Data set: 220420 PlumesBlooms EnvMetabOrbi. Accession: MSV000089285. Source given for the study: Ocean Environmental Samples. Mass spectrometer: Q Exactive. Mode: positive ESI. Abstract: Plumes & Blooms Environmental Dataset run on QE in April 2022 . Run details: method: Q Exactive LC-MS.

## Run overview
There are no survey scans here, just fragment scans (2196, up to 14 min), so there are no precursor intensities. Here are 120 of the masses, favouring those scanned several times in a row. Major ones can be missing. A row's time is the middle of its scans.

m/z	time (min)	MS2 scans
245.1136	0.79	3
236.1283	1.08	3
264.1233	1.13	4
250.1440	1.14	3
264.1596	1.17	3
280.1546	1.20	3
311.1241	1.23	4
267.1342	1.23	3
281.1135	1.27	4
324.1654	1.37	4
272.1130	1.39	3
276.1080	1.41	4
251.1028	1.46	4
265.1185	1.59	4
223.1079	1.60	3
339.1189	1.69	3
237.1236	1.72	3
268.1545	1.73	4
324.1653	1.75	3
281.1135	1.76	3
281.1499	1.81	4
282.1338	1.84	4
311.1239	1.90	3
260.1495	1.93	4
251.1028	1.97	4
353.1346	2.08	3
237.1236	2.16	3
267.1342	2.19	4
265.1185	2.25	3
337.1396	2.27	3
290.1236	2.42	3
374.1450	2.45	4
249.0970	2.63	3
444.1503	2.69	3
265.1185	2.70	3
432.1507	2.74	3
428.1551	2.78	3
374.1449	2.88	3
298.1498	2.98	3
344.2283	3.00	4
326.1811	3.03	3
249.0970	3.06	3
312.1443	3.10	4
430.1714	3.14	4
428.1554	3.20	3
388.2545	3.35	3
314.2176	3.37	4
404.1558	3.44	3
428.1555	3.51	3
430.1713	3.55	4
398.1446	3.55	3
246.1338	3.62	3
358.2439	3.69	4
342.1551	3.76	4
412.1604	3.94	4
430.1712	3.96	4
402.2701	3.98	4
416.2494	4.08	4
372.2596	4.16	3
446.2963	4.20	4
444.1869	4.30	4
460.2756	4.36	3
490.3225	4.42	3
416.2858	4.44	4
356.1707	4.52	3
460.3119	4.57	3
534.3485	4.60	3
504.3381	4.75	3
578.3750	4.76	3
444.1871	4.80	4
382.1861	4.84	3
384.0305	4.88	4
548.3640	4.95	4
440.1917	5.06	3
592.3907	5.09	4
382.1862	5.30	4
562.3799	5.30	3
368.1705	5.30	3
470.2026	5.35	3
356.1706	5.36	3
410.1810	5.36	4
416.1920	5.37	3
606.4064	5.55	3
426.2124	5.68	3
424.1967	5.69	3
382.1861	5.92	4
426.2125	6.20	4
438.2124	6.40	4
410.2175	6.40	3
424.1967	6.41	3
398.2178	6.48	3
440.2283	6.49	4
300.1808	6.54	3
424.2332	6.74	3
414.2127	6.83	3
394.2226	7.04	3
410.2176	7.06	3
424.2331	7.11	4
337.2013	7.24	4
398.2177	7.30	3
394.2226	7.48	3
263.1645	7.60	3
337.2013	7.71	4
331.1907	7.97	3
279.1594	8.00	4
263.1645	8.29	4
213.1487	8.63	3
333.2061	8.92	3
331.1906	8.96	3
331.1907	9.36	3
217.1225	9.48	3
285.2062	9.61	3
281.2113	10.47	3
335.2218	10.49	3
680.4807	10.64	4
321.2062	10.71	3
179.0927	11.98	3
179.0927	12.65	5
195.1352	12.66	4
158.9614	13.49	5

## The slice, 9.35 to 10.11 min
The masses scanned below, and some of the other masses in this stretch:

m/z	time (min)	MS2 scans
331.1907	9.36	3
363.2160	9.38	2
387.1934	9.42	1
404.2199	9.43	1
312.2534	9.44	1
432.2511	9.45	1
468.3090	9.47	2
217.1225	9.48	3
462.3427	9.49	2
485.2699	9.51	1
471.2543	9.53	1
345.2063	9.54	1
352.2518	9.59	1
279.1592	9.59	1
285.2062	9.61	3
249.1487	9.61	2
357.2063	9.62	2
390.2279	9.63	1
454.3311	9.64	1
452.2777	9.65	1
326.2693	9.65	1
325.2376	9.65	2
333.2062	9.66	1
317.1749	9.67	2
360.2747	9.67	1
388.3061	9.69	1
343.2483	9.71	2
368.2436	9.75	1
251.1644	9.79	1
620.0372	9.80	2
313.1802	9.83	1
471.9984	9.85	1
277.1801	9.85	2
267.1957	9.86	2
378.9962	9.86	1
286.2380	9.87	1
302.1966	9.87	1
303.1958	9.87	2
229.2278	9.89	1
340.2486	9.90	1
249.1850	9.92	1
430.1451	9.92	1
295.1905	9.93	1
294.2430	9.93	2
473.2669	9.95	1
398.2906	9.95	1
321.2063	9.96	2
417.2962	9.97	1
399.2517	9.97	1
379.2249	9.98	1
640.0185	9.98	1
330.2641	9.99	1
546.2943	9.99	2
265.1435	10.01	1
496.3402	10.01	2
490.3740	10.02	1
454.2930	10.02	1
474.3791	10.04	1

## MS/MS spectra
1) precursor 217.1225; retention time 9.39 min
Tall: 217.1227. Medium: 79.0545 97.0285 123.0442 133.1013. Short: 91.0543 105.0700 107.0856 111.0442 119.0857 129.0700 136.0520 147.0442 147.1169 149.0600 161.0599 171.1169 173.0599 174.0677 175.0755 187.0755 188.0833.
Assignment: Ion formula C14H17O2+; adduct and structure open.
Peak formulas, by exact mass:
79.0545 = C6H7+
91.0543 = C7H7+
97.0285 = C5H5O2+
105.0700 = C8H9+
107.0856 = C8H11+
111.0442 = C6H7O2+
119.0857 = C9H11+ (loss of C5H6O2)
123.0442 = C7H7O2+ (loss of C7H10)
129.0700 = C10H9+ (loss of C4H8O2)
133.1013 = C10H13+ (loss of C4H4O2)
136.0520 = C8H8O2+•
147.0442 = C9H7O2+ (loss of C5H10)
147.1169 = C11H15+ (loss of C3H2O2)
149.0600 = C9H9O2+ (loss of C5H8)
161.0599 = C10H9O2+ (loss of C4H8)
171.1169 = C13H15+ (loss of CH2O2)
173.0599 = C11H9O2+ (loss of C3H8)
174.0677 = C11H10O2+•
175.0755 = C11H11O2+ (loss of C3H6)
187.0755 = C12H11O2+ (loss of C2H6)
188.0833 = C12H12O2+•
217.1227 = C14H17O2+ precursor

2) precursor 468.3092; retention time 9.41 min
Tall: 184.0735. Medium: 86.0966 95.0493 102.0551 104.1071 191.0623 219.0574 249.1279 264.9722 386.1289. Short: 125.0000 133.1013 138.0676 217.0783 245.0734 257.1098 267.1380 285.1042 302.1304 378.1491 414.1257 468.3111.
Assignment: [M+H]+ of LPC 14:0, C22H46NO7P (rule-based lipid annotation). The spectrum gives chain length, not branching or attachment site.
Peak formulas, by exact mass:
86.0966 = C5H12N+
95.0493 = C6H7O+
102.0551 = C4H8NO2+
104.1071 = C5H14NO+
125.0000 = C2H6O4P+
133.1013 = C10H13+
184.0735 = C5H15NO4P+
468.3111 = C22H47NO7P+ precursor

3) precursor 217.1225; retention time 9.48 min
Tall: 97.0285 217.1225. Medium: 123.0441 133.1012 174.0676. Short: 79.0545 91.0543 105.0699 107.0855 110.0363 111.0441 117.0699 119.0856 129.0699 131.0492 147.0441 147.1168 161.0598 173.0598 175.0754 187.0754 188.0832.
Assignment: Ion formula C14H17O2+; adduct and structure open.
Peak formulas, by exact mass:
79.0545 = C6H7+
91.0543 = C7H7+
97.0285 = C5H5O2+
105.0699 = C8H9+
107.0855 = C8H11+
111.0441 = C6H7O2+
117.0699 = C9H9+
119.0856 = C9H11+ (loss of C5H6O2)
123.0441 = C7H7O2+ (loss of C7H10)
129.0699 = C10H9+ (loss of C4H8O2)
131.0492 = C9H7O+ (loss of C5H10O)
133.1012 = C10H13+ (loss of C4H4O2)
147.0441 = C9H7O2+ (loss of C5H10)
147.1168 = C11H15+ (loss of C3H2O2)
161.0598 = C10H9O2+ (loss of C4H8)
173.0598 = C11H9O2+ (loss of C3H8)
174.0676 = C11H10O2+•
175.0754 = C11H11O2+ (loss of C3H6)
187.0754 = C12H11O2+ (loss of C2H6)
188.0832 = C12H12O2+•
217.1225 = C14H17O2+ precursor

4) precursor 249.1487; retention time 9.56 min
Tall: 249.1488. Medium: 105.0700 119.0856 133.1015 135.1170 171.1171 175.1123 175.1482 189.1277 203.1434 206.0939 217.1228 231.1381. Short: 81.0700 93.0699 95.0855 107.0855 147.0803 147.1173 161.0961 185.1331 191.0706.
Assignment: Ion formula C15H21O3+; adduct and structure open.
Peak formulas, by exact mass:
81.0700 = C6H9+
93.0699 = C7H9+
95.0855 = C7H11+
105.0700 = C8H9+
107.0855 = C8H11+
119.0856 = C9H11+
133.1015 = C10H13+
135.1170 = C10H15+
147.0803 = C10H11O+
147.1173 = C11H15+
161.0961 = C11H13O+ (loss of C4H8O2)
171.1171 = C13H15+ (loss of C2H6O3)
175.1123 = C12H15O+ (loss of C3H6O2)
175.1482 = C13H19+ (loss of C2H2O3)
185.1331 = C14H17+ (loss of CH2O2 + H2O)
189.1277 = C13H17O+ (loss of C2H4O2)
191.0706 = C11H11O3+ (loss of C4H10)
203.1434 = C14H19O+ (loss of CH2O2)
206.0939 = C12H14O3+•
217.1228 = C14H17O2+ (loss of CH4O)
231.1381 = C15H19O2+ (loss of H2O)
249.1488 = C15H21O3+ precursor

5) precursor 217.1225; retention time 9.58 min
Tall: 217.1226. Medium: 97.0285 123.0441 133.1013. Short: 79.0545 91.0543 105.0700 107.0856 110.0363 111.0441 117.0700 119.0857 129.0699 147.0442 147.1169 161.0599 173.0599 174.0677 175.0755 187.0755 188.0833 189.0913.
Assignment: Ion formula C14H17O2+; adduct and structure open.
Peak formulas, by exact mass:
79.0545 = C6H7+
91.0543 = C7H7+
97.0285 = C5H5O2+
105.0700 = C8H9+
107.0856 = C8H11+
111.0441 = C6H7O2+
117.0700 = C9H9+
119.0857 = C9H11+ (loss of C5H6O2)
123.0441 = C7H7O2+ (loss of C7H10)
129.0699 = C10H9+ (loss of C4H8O2)
133.1013 = C10H13+ (loss of C4H4O2)
147.0442 = C9H7O2+ (loss of C5H10)
147.1169 = C11H15+ (loss of C3H2O2)
161.0599 = C10H9O2+ (loss of C4H8)
173.0599 = C11H9O2+ (loss of C3H8)
174.0677 = C11H10O2+•
175.0755 = C11H11O2+ (loss of C3H6)
187.0755 = C12H11O2+ (loss of C2H6)
188.0833 = C12H12O2+•
189.0913 = C12H13O2+ (loss of C2H4)
217.1226 = C14H17O2+ precursor

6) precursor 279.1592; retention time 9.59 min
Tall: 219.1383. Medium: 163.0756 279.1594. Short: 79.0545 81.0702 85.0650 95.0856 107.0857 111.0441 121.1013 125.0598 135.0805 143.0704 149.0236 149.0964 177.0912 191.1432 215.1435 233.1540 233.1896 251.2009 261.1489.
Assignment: Ion formula C16H23O4+; adduct and structure open.
Peak formulas, by exact mass:
163.0756 = C10H11O2+
177.0912 = C11H13O2+
215.1435 = C15H19O+ (loss of CH2O2 + H2O)
219.1383 = C14H19O2+ (loss of C2H4O2)
261.1489 = C16H21O3+ (loss of H2O)
279.1594 = C16H23O4+ precursor

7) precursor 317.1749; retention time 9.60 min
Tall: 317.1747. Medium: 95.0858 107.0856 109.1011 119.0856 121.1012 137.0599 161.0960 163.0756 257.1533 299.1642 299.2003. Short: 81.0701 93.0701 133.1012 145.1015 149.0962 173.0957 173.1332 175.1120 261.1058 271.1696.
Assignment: Ion formula C19H25O4+; adduct and structure open.
Ranked candidates for C19H24O4 [M+H]+:
COC(=O)C1(C)CCCC2(C)c3ccc(O)cc3C(=O)CCC12 (6%)
CC1=C2C=C3CCC4C(C)(C)OC(=O)CC4(C)C3CC2OC1=O (4%)
gibberellin A9, C=C1CC23CC1CCC2C12CCCC(C)(C(=O)O1)C2C3C(=O)O (3%)
something else (87%)
Peak formulas, by exact mass:
81.0701 = C6H9+
93.0701 = C7H9+
95.0858 = C7H11+
107.0856 = C8H11+
109.1011 = C8H13+
119.0856 = C9H11+
121.1012 = C9H13+
133.1012 = C10H13+
137.0599 = C8H9O2+
145.1015 = C11H13+
149.0962 = C10H13O+
161.0960 = C11H13O+
163.0756 = C10H11O2+
173.0957 = C12H13O+
173.1332 = C13H17+
175.1120 = C12H15O+
257.1533 = C17H21O2+ (loss of C2H4O2)
271.1696 = C18H23O2+ (loss of CH2O2)
299.1642 = C19H23O3+ (loss of H2O)
317.1747 = C19H25O4+ precursor

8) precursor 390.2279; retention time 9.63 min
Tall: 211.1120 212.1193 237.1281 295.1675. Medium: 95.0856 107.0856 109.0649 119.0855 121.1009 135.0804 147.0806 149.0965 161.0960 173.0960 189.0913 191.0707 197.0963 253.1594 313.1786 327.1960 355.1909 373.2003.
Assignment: C22H32NO5+; most likely C22H28O5 as [M+NH4]+. No structure assigned.
Peak formulas, by exact mass:
95.0856 = C7H11+
107.0856 = C8H11+
109.0649 = C7H9O+
119.0855 = C9H11+
121.1009 = C9H13+
135.0804 = C9H11O+
147.0806 = C10H11O+
149.0965 = C10H13O+
161.0960 = C11H13O+
173.0960 = C12H13O+
189.0913 = C12H13O2+
191.0707 = C11H11O3+
197.0963 = C14H13O+
211.1120 = C15H15O+
212.1193 = C15H16O+•
253.1594 = C18H21O+
327.1960 = C21H27O3+ (loss of CH5NO2)
355.1909 = C22H27O4+ (loss of H2O + NH3)
373.2003 = C22H29O5+ (loss of NH3)

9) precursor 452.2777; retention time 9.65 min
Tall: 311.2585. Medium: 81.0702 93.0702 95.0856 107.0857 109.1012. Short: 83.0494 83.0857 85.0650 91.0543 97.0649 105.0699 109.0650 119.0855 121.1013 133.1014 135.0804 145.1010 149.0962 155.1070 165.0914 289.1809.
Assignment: LPE 16:1, C21H42NO7P, [M+H]+; lysophosphatidylethanolamine by its class-specific fragments.
Peak formulas, by exact mass:
81.0702 = C6H9+
83.0494 = C5H7O+
83.0857 = C6H11+
85.0650 = C5H9O+
91.0543 = C7H7+
93.0702 = C7H9+
95.0856 = C7H11+
97.0649 = C6H9O+
105.0699 = C8H9+
107.0857 = C8H11+
109.0650 = C7H9O+
109.1012 = C8H13+
119.0855 = C9H11+
121.1013 = C9H13+
133.1014 = C10H13+
135.0804 = C9H11O+
145.1010 = C11H13+
149.0962 = C10H13O+
155.1070 = C9H15O2+
165.0914 = C10H13O2+
289.1809 = C18H25O3+
311.2585 = C19H35O3+

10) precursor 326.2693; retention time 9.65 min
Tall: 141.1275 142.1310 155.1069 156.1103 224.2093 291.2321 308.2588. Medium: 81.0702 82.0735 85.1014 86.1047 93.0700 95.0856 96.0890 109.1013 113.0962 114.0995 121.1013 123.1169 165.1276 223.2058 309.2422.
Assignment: Ion formula C19H36NO3+; adduct and structure open.
Peak formulas, by exact mass:
81.0702 = C6H9+
85.1014 = C6H13+
93.0700 = C7H9+
95.0856 = C7H11+
109.1013 = C8H13+
113.0962 = C7H13O+
121.1013 = C9H13+
123.1169 = C9H15+
141.1275 = C9H17O+
155.1069 = C9H15O2+
165.1276 = C11H17O+
223.2058 = C15H27O+
291.2321 = C19H31O2+ (loss of H2O + NH3)
308.2588 = C19H34NO2+ (loss of H2O)
309.2422 = C19H33O3+ (loss of NH3)

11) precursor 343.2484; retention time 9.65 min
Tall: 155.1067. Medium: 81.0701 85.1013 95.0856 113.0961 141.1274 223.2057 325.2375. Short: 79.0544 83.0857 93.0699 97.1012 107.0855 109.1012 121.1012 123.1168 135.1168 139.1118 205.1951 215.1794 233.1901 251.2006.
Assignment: Ion formula C19H35O5+; adduct and structure open.
Peak formulas, by exact mass:
81.0701 = C6H9+
85.1013 = C6H13+
95.0856 = C7H11+
109.1012 = C8H13+
113.0961 = C7H13O+
121.1012 = C9H13+
123.1168 = C9H15+
139.1118 = C9H15O+
141.1274 = C9H17O+
155.1067 = C9H15O2+
223.2057 = C15H27O+
251.2006 = C16H27O2+ (loss of C3H8O3)
325.2375 = C19H33O4+ (loss of H2O)

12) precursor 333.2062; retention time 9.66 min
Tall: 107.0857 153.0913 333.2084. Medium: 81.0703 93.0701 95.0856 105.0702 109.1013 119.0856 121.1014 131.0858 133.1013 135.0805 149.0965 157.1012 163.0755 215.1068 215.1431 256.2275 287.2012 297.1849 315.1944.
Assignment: Ion formula C20H29O4+; adduct and structure open.
Peak formulas, by exact mass:
81.0703 = C6H9+
93.0701 = C7H9+
95.0856 = C7H11+
105.0702 = C8H9+
107.0857 = C8H11+
109.1013 = C8H13+
119.0856 = C9H11+
121.1014 = C9H13+
131.0858 = C10H11+
133.1013 = C10H13+
135.0805 = C9H11O+
149.0965 = C10H13O+
153.0913 = C9H13O2+
157.1012 = C12H13+
163.0755 = C10H11O2+
215.1068 = C14H15O2+
215.1431 = C15H19O+
287.2012 = C19H27O2+ (loss of CH2O2)
297.1849 = C20H25O2+ (loss of 2 H2O)
333.2084 = C20H29O4+ precursor

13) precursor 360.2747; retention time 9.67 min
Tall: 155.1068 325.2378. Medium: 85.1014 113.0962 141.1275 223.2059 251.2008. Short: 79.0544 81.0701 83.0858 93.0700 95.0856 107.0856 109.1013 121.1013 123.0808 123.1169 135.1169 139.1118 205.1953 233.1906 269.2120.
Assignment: Ion formula C19H38NO5+; adduct and structure open.
Peak formulas, by exact mass:
81.0701 = C6H9+
85.1014 = C6H13+
95.0856 = C7H11+
109.1013 = C8H13+
113.0962 = C7H13O+
121.1013 = C9H13+
123.1169 = C9H15+
139.1118 = C9H15O+
141.1275 = C9H17O+
155.1068 = C9H15O2+
223.2059 = C15H27O+
251.2008 = C16H27O2+
325.2378 = C19H33O4+ (loss of H2O + NH3)

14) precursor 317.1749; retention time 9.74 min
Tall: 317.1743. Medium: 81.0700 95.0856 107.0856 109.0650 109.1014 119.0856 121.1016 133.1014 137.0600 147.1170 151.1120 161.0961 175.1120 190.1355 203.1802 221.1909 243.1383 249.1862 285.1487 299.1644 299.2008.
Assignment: Ion formula C19H25O4+; adduct and structure open.
Peak formulas, by exact mass:
81.0700 = C6H9+
95.0856 = C7H11+
107.0856 = C8H11+
109.0650 = C7H9O+
109.1014 = C8H13+
119.0856 = C9H11+
121.1016 = C9H13+
133.1014 = C10H13+
137.0600 = C8H9O2+
147.1170 = C11H15+
151.1120 = C10H15O+
161.0961 = C11H13O+
175.1120 = C12H15O+
190.1355 = C13H18O+•
203.1802 = C15H23+
243.1383 = C16H19O2+ (loss of C3H6O2)
285.1487 = C18H21O3+ (loss of CH4O)
299.1644 = C19H23O3+ (loss of H2O)
317.1743 = C19H25O4+ precursor

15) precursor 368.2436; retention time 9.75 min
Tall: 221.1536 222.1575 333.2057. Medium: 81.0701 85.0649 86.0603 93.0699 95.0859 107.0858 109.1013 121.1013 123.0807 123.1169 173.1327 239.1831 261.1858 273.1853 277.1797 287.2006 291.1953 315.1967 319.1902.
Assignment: Ion formula probably C20H34NO5+.
Peak formulas, by exact mass:
81.0701 = C6H9+
85.0649 = C5H9O+
93.0699 = C7H9+
95.0859 = C7H11+
107.0858 = C8H11+
109.1013 = C8H13+
121.1013 = C9H13+
123.0807 = C8H11O+
123.1169 = C9H15+
173.1327 = C13H17+
221.1536 = C14H21O2+
261.1858 = C17H25O2+
273.1853 = C18H25O2+
277.1797 = C17H25O3+ (loss of C3H9NO2)
287.2006 = C19H27O2+
291.1953 = C18H27O3+ (loss of C2H7NO2)
315.1967 = C20H27O3+ (loss of 2 H2O + NH3)
319.1902 = C19H27O4+
333.2057 = C20H29O4+ (loss of H2O + NH3)

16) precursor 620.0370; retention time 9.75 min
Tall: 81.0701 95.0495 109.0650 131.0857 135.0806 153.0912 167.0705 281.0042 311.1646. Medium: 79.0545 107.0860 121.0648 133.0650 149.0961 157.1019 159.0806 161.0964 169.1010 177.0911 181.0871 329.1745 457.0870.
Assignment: By mass alone: 169.1010 C13H13+, 167.0705 C9H11O3+, 157.1019 C12H13+, 153.0912 C9H13O2+, 149.0961 C10H13O+, 135.0806 C9H11O+, 131.0857 C10H11+, 121.0648 C8H9O+, 109.0650 C7H9O+, 107.0860 C8H11+, 95.0495 C6H7O+, 81.0701 C6H9+, 79.0545 C6H7+. No confident formula. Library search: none.

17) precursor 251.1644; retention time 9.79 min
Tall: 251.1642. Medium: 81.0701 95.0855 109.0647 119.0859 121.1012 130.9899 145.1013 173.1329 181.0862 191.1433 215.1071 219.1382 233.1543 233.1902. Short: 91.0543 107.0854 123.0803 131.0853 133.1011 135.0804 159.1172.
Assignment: Ion formula C15H23O3+; adduct and structure open.
Peak formulas, by exact mass:
81.0701 = C6H9+
91.0543 = C7H7+
95.0855 = C7H11+
107.0854 = C8H11+
109.0647 = C7H9O+
119.0859 = C9H11+
121.1012 = C9H13+
123.0803 = C8H11O+
131.0853 = C10H11+
133.1011 = C10H13+
135.0804 = C9H11O+
145.1013 = C11H13+
159.1172 = C12H15+ (loss of C3H8O3)
173.1329 = C13H17+ (loss of C2H6O3)
181.0862 = C10H13O3+ (loss of C5H10)
191.1433 = C13H19O+ (loss of C2H4O2)
219.1382 = C14H19O2+ (loss of CH4O)
233.1543 = C15H21O2+ (loss of H2O)
251.1642 = C15H23O3+ precursor

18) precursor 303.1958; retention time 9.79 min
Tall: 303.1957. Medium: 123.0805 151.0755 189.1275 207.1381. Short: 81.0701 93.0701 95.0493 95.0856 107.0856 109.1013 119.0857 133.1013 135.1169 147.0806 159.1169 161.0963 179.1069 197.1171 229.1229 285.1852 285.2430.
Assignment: Ion formula C19H27O3+; adduct and structure open.
Peak formulas, by exact mass:
81.0701 = C6H9+
93.0701 = C7H9+
95.0493 = C6H7O+
95.0856 = C7H11+
107.0856 = C8H11+
109.1013 = C8H13+
119.0857 = C9H11+
123.0805 = C8H11O+
133.1013 = C10H13+
135.1169 = C10H15+
147.0806 = C10H11O+
151.0755 = C9H11O2+
159.1169 = C12H15+
161.0963 = C11H13O+
179.1069 = C11H15O2+
189.1275 = C13H17O+
197.1171 = C11H17O3+
207.1381 = C13H19O2+ (loss of C6H8O)
229.1229 = C15H17O2+ (loss of C4H10O)
285.1852 = C19H25O2+ (loss of H2O)
303.1957 = C19H27O3+ precursor

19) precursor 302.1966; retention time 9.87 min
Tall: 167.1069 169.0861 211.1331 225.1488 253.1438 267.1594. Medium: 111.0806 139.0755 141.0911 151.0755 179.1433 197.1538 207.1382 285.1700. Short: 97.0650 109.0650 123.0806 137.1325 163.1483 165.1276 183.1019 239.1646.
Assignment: Ion formula C15H28NO5+; adduct and structure open.
Peak formulas, by exact mass:
97.0650 = C6H9O+
109.0650 = C7H9O+
111.0806 = C7H11O+
137.1325 = C10H17+
139.0755 = C8H11O2+
141.0911 = C8H13O2+
151.0755 = C9H11O2+
163.1483 = C12H19+
165.1276 = C11H17O+
167.1069 = C10H15O2+
169.0861 = C9H13O3+
179.1433 = C12H19O+
183.1019 = C10H15O3+
197.1538 = C12H21O2+
207.1382 = C13H19O2+
211.1331 = C12H19O3+ (loss of C3H9NO2)
225.1488 = C13H21O3+ (loss of C2H7NO2)
253.1438 = C14H21O4+
267.1594 = C15H23O4+ (loss of H2O + NH3)
285.1700 = C15H25O5+ (loss of NH3)

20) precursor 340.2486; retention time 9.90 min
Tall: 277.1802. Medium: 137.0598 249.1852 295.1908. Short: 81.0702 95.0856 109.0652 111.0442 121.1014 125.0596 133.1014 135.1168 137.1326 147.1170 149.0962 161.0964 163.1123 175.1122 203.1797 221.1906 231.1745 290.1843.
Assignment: Ion formula C19H34NO4+; adduct and structure open.
Peak formulas, by exact mass:
111.0442 = C6H7O2+
137.0598 = C8H9O2+
203.1797 = C15H23+
231.1745 = C16H23O+
249.1852 = C16H25O2+ (loss of C3H9NO2)
277.1802 = C17H25O3+
295.1908 = C17H27O4+ (loss of C2H7N)

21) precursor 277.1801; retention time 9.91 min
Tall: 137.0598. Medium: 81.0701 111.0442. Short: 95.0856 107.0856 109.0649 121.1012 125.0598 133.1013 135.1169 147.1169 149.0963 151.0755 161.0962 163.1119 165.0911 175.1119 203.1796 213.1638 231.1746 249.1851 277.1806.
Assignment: Ion formula C17H25O3+; adduct and structure open.
Peak formulas, by exact mass:
81.0701 = C6H9+
109.0649 = C7H9O+
111.0442 = C6H7O2+
137.0598 = C8H9O2+
147.1169 = C11H15+
161.0962 = C11H13O+
175.1119 = C12H15O+
203.1796 = C15H23+ (loss of C2H2O3)
231.1746 = C16H23O+ (loss of CH2O2)
249.1851 = C16H25O2+ (loss of CO)
277.1806 = C17H25O3+ precursor

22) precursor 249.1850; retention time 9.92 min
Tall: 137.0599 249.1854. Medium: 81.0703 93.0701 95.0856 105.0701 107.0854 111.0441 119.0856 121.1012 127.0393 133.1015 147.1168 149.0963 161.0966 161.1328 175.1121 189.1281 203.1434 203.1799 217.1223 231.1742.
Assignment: Ion formula C16H25O2+; adduct and structure open.
Peak formulas, by exact mass:
81.0703 = C6H9+
93.0701 = C7H9+
95.0856 = C7H11+
105.0701 = C8H9+
107.0854 = C8H11+
111.0441 = C6H7O2+
119.0856 = C9H11+
121.1012 = C9H13+
133.1015 = C10H13+
137.0599 = C8H9O2+
147.1168 = C11H15+
149.0963 = C10H13O+
161.0966 = C11H13O+ (loss of C5H12O)
161.1328 = C12H17+ (loss of C4H8O2)
175.1121 = C12H15O+ (loss of C4H10O)
189.1281 = C13H17O+ (loss of C3H8O)
203.1434 = C14H19O+ (loss of C2H6O)
203.1799 = C15H23+ (loss of CH2O2)
231.1742 = C16H23O+ (loss of H2O)
249.1854 = C16H25O2+ precursor

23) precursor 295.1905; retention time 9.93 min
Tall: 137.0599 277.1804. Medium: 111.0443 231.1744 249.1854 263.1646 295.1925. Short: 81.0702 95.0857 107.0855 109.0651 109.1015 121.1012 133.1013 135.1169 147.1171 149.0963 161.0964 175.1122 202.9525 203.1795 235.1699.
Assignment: Ion formula C17H27O4+; adduct and structure open.
Peak formulas, by exact mass:
81.0702 = C6H9+
95.0857 = C7H11+
107.0855 = C8H11+
109.0651 = C7H9O+
109.1015 = C8H13+
111.0443 = C6H7O2+
121.1012 = C9H13+
133.1013 = C10H13+
135.1169 = C10H15+
137.0599 = C8H9O2+
147.1171 = C11H15+
149.0963 = C10H13O+
161.0964 = C11H13O+
175.1122 = C12H15O+
203.1795 = C15H23+ (loss of C2H4O4)
231.1744 = C16H23O+ (loss of CH2O2 + H2O)
235.1699 = C15H23O2+ (loss of C2H4O2)
249.1854 = C16H25O2+ (loss of CH2O2)
263.1646 = C16H23O3+ (loss of CH4O)
277.1804 = C17H25O3+ (loss of H2O)
295.1925 = C17H27O4+ precursor

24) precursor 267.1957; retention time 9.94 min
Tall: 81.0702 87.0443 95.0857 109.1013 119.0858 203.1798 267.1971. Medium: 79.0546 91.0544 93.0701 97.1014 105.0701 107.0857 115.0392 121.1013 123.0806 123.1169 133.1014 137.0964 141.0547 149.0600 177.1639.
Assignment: Ion formula C16H27O3+; adduct and structure open.
Peak formulas, by exact mass:
79.0546 = C6H7+
81.0702 = C6H9+
87.0443 = C4H7O2+
91.0544 = C7H7+
93.0701 = C7H9+
95.0857 = C7H11+
97.1014 = C7H13+
105.0701 = C8H9+
107.0857 = C8H11+
109.1013 = C8H13+
115.0392 = C5H7O3+
119.0858 = C9H11+
121.1013 = C9H13+
123.0806 = C8H11O+
123.1169 = C9H15+
133.1014 = C10H13+
137.0964 = C9H13O+
141.0547 = C7H9O3+
177.1639 = C13H21+ (loss of C3H6O3)
203.1798 = C15H23+ (loss of CH2O2 + H2O)
267.1971 = C16H27O3+ precursor

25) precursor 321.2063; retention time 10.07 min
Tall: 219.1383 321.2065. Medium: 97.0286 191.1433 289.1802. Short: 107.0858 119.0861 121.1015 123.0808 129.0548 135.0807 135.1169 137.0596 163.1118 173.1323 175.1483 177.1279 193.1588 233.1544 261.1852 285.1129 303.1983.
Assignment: Ion formula C19H29O4+; adduct and structure open.
Peak formulas, by exact mass:
97.0286 = C5H5O2+
121.1015 = C9H13+
135.0807 = C9H11O+
163.1118 = C11H15O+
177.1279 = C12H17O+
191.1433 = C13H19O+
193.1588 = C13H21O+
219.1383 = C14H19O2+
289.1802 = C18H25O3+ (loss of CH4O)
321.2065 = C19H29O4+ precursor

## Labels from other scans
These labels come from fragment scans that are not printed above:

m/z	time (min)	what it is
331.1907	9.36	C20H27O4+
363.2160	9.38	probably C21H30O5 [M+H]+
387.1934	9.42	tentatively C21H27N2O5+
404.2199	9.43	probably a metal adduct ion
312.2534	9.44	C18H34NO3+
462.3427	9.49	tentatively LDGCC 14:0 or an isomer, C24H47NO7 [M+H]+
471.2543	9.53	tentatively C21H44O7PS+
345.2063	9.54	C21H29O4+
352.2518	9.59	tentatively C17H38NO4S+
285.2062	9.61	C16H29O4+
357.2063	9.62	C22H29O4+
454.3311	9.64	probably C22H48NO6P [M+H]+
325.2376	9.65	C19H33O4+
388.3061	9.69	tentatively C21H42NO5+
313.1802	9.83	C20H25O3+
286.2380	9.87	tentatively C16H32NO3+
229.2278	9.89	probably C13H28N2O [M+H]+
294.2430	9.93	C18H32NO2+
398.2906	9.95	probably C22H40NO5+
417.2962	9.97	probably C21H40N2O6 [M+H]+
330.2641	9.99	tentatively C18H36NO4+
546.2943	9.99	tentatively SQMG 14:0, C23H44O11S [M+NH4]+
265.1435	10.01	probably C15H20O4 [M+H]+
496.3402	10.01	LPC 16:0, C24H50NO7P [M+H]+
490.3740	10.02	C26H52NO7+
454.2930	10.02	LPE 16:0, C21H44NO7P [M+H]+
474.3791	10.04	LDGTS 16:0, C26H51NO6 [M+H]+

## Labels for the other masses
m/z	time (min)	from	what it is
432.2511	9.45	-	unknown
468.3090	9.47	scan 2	LPC 14:0, C22H46NO7P [M+H]+
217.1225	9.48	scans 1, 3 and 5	C14H17O2+
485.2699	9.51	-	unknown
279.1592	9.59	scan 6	C16H23O4+
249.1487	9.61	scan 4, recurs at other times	C15H21O3+ (perhaps background, or a peak's tail)
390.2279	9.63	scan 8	probably C22H28O5 [M+NH4]+
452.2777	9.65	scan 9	LPE 16:1, C21H42NO7P [M+H]+
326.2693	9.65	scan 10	C19H36NO3+
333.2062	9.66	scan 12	C20H29O4+
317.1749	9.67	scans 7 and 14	C19H25O4+
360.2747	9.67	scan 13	C19H38NO5+
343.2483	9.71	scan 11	C19H35O5+
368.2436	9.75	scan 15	tentatively C20H34NO5+
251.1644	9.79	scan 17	C15H23O3+
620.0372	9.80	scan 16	unknown
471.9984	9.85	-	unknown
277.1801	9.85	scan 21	C17H25O3+
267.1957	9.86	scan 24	C16H27O3+
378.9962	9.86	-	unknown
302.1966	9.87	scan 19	C15H28NO5+
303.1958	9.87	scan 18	C19H27O3+
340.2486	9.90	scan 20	C19H34NO4+
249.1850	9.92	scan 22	C16H25O2+
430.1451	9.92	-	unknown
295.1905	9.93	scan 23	C17H27O4+
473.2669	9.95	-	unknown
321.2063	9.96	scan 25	C19H29O4+
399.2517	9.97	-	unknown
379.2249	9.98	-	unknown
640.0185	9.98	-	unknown